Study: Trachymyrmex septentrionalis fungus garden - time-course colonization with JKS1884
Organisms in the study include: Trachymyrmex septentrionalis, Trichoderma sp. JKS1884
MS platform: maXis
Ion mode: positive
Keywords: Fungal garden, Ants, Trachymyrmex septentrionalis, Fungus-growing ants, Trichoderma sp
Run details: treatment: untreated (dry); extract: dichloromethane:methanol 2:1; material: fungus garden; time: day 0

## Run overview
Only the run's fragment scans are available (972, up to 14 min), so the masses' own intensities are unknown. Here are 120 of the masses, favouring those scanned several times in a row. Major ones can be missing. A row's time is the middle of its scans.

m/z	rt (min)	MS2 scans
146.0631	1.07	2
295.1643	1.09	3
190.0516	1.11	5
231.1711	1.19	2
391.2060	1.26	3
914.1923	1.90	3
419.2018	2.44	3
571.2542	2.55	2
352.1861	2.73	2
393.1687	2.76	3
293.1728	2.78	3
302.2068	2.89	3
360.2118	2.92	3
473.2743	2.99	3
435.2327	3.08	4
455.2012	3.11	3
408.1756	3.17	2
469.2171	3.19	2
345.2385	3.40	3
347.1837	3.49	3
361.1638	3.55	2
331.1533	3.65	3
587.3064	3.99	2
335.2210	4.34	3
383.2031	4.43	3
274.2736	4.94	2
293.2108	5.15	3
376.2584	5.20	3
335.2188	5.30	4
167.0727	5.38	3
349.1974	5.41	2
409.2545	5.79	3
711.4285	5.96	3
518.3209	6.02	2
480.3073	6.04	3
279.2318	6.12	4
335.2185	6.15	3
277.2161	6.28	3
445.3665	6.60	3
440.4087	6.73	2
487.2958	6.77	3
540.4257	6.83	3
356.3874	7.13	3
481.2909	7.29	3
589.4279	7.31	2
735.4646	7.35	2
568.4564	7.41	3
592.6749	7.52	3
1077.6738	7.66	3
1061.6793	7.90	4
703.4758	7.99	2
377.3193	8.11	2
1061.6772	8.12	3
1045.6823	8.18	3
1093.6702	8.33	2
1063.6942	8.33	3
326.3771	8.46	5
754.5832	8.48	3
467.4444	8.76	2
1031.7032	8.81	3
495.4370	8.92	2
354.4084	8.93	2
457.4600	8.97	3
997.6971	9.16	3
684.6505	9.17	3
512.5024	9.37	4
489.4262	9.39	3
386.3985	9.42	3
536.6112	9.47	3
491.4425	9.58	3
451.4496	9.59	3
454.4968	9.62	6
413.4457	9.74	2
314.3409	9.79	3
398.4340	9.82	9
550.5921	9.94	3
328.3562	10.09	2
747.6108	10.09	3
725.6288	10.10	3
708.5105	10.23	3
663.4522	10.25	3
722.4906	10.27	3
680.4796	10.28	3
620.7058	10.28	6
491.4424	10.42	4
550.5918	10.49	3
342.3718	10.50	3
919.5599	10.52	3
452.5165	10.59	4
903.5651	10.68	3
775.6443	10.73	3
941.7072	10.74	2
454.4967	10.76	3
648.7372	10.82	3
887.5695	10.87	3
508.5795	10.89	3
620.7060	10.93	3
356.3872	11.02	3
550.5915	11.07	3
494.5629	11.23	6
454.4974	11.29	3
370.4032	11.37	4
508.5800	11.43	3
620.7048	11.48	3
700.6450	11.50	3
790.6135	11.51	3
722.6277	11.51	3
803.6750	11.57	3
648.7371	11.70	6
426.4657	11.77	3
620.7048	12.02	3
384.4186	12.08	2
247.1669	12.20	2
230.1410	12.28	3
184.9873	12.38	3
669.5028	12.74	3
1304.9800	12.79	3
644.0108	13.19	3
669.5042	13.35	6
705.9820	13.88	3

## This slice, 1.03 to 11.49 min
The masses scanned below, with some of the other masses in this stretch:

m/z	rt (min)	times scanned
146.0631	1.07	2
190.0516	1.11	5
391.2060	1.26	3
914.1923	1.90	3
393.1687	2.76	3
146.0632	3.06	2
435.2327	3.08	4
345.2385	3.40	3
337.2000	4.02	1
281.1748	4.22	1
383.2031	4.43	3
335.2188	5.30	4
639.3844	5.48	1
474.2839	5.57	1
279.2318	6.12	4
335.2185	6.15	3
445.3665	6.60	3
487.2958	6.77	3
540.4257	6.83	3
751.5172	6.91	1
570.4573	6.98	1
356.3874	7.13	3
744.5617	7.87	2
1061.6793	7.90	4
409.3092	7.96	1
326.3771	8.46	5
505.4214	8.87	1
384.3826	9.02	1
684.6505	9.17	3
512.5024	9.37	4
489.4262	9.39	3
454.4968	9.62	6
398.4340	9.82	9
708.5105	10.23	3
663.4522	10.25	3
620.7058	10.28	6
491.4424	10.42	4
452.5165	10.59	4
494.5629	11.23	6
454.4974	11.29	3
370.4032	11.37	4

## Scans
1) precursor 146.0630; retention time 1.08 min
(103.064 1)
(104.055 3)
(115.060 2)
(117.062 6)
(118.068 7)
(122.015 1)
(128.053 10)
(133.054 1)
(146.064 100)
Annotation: Composition C6H12NOS+; not identified further. Confidence 0.99.
Peaks: 118.068 C5H12NS+ loss of CO | 128.053 C6H10NS+ loss of H2O | 146.064 C6H12NOS+ (precursor)

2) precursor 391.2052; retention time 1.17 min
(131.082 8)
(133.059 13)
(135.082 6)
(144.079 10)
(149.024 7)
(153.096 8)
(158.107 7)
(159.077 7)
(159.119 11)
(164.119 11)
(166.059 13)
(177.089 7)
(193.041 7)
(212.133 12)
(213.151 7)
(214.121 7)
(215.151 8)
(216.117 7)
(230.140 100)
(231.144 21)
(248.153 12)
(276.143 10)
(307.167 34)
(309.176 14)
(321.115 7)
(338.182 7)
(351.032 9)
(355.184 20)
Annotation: By mass alone: 159.077 C6H11N2O3+, 135.082 C9H11O+, 131.082 C5H11N2O2+.

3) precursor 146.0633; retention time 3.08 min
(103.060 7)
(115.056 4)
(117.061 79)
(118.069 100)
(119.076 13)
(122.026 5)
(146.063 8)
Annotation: Composition C6H12NOS+; not identified further. Confidence 0.99.
Peaks: 118.069 C5H12NS+ loss of CO | 146.063 C6H12NOS+ (precursor)

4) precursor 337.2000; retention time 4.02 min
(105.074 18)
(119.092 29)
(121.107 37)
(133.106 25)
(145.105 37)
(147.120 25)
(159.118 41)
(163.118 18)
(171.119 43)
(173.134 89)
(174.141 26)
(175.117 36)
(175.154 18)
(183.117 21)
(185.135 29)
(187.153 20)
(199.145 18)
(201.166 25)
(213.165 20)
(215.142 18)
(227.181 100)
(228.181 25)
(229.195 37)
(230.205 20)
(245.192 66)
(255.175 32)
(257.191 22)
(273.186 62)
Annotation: Ion C19H29O5+, likely [M+H]+ of C19H28O5; structure open. Confidence 0.91.
Peaks: 159.118 C12H15+ | 173.134 C13H17+ | 174.141 C13H18+• | 183.117 C14H15+ | 201.166 C15H21+ | 213.165 C16H21+ | 227.181 C17H23+ | 229.195 C17H25+ | 230.205 C17H26+• | 245.192 C17H25O+ loss of C2H4O4 | 255.175 C18H23O+ | 257.191 C18H25O+ loss of CH4O4 | 273.186 C18H25O2+ loss of CH2O2 + H2O

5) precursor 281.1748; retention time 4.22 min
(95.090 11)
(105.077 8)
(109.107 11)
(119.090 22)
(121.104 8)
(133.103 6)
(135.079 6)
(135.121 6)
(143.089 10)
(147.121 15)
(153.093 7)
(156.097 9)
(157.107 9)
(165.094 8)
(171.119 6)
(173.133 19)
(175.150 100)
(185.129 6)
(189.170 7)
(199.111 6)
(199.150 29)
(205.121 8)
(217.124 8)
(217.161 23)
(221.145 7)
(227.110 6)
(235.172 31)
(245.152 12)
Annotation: Ion C16H25O4+, likely [M+H]+ of C16H24O4; structure open. Confidence 0.92.
Peaks: 173.133 C13H17+ | 175.150 C13H19+ | 199.150 C15H19+ | 217.124 C14H17O2+ | 217.161 C15H21O+ loss of CH2O2 + H2O | 235.172 C15H23O2+ loss of CH2O2

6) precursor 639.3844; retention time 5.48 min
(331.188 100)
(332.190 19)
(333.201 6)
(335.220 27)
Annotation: Ion formula probably C36H56NaO8+. Confidence 0.87.
Peaks: 331.188 C18H28NaO4+ | 335.220 C18H32NaO4+

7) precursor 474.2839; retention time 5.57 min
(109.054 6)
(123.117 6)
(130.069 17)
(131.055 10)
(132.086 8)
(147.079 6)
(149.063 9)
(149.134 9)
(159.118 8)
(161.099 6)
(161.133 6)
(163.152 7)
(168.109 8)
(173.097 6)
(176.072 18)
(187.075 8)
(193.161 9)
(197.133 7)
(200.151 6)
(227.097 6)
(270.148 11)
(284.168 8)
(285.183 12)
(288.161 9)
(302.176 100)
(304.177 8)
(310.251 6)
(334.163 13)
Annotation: Ion formula probably C27H40NO6+. Confidence 0.60.
Peaks: 123.117 C9H15+ | 159.118 C12H15+ | 161.133 C12H17+ | 173.097 C12H13O+ | 176.072 C10H10NO2+ | 193.161 C13H21O+ | 197.133 C15H17+ | 270.148 C14H22O5+• | 284.168 C18H22NO2+ | 288.161 C17H22NO3+ | 302.176 C18H24NO3+ | 304.177 C14H26NO6+

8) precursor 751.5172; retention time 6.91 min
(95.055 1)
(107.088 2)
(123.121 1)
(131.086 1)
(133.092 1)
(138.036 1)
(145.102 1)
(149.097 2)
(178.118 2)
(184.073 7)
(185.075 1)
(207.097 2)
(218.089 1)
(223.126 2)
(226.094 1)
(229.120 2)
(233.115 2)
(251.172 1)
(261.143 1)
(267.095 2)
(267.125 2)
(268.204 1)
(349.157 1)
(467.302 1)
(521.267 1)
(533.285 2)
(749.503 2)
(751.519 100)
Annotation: By mass alone: 149.097 C10H13O+, 145.102 C11H13+, 131.086 C10H11+.

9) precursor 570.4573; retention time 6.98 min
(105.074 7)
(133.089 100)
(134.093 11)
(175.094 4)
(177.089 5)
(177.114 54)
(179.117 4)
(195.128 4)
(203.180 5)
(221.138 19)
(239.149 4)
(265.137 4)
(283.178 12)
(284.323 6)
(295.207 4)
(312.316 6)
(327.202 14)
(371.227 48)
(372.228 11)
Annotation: Composition C29H64NO9+; not identified further. Confidence 0.92. Likely class: Organooxygen compounds.
Peaks: 177.114 C8H17O4+ | 203.180 C15H23+ | 221.138 C10H21O5+ | 239.149 C10H23O6+ | 283.178 C12H27O7+ | 295.207 C21H27O+ | 327.202 C14H31O8+ | 371.227 C16H35O9+

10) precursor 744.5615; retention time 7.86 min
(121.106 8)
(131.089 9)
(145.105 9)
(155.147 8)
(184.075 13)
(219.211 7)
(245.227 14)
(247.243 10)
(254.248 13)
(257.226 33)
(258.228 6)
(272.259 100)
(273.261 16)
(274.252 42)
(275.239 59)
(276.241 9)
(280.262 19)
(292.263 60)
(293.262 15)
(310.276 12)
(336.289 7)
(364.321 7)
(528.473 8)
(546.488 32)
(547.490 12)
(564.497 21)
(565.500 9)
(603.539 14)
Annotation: Composition C41H78NO10+; not identified further. Confidence 0.92.
Peaks: 219.211 C16H27+ | 245.227 C18H29+ | 247.243 C18H31+ | 254.248 C16H32NO+ | 272.259 C16H34NO2+ | 275.239 C19H31O+ | 310.276 C19H36NO2+ | 364.321 C23H42NO2+ | 564.497 C39H64O2+• | 603.539 C39H71O4+

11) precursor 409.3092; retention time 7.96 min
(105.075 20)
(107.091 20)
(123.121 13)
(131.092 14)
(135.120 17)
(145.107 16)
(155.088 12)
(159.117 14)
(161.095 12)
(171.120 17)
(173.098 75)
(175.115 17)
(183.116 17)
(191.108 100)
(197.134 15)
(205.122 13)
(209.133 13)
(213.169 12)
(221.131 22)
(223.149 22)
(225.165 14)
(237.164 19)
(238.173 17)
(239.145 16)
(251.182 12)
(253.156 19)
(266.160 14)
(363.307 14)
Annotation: Composition C28H41O2+; not identified further. Confidence 0.95.
Peaks: 159.117 C12H15+ | 173.098 C12H13O+ | 191.108 C12H15O2+ | 197.134 C15H17+ | 205.122 C13H17O2+ | 209.133 C16H17+ | 223.149 C17H19+ | 225.165 C17H21+ | 237.164 C18H21+ | 238.173 C18H22+• | 239.145 C17H19O+ | 251.182 C19H23+ | 363.307 C27H39+ loss of CH2O2

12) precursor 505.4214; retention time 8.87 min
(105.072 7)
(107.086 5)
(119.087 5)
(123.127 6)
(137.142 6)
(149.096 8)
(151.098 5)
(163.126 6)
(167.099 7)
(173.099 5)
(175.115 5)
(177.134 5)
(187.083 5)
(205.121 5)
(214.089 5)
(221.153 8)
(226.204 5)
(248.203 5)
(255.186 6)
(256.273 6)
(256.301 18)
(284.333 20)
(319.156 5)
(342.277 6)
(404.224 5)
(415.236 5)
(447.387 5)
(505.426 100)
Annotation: By mass alone: 119.087 C9H11+, 107.086 C8H11+.

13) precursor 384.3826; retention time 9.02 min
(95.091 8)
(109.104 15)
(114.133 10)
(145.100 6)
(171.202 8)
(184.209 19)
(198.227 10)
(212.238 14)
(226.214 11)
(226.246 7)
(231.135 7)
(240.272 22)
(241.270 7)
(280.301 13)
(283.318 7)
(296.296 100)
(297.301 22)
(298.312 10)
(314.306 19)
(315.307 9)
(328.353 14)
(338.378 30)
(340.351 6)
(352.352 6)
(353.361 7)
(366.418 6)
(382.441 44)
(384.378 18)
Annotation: Composition C24H50NO2+; not identified further. Confidence 0.94.
Peaks: 212.238 C14H30N+ | 280.301 C19H38N+ | 296.296 C19H38NO+ loss of C5H12O | 298.312 C19H40NO+ loss of C5H10O | 314.306 C19H40NO2+ loss of C5H10 | 338.378 C23H48N+ loss of CH2O2

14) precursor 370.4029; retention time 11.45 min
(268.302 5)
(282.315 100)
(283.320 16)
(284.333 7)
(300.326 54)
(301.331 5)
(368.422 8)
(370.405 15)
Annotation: Composition C24H52NO+; not identified further. Confidence 0.99.
Peaks: 268.302 C18H38N+ | 282.315 C19H40N+ loss of C5H12O | 284.333 C19H42N+ loss of C5H10O | 300.326 C19H42NO+ loss of C5H10 | 370.405 C24H52NO+ (precursor)

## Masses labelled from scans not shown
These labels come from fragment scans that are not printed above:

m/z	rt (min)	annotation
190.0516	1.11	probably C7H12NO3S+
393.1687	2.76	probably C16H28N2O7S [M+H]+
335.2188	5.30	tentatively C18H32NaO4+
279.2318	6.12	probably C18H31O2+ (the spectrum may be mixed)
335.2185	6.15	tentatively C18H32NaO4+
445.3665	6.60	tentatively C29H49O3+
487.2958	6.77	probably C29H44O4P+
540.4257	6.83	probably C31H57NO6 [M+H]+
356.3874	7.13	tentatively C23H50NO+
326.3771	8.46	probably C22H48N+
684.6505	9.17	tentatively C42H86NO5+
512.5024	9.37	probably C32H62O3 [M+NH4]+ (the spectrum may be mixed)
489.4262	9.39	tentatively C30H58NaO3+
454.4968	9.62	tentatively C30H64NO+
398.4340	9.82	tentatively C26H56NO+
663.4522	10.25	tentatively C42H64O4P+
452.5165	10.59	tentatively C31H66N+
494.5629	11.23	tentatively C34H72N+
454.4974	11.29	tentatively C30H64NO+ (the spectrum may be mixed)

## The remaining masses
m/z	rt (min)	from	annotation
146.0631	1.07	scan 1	C6H12NOS+
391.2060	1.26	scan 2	unknown
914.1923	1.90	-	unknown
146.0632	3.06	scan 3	C6H12NOS+
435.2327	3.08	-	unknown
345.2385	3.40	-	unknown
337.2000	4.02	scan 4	probably C19H28O5 [M+H]+
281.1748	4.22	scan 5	probably C16H24O4 [M+H]+
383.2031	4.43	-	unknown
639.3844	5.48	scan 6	tentatively C36H56NaO8+
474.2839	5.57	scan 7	tentatively C27H40NO6+
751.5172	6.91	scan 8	unknown
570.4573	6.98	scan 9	C29H64NO9+
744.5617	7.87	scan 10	C41H78NO10+
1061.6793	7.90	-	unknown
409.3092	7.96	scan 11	C28H41O2+
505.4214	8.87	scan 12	unknown
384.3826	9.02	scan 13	C24H50NO2+
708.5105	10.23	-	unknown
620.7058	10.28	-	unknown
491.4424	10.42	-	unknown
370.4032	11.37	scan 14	C24H52NO+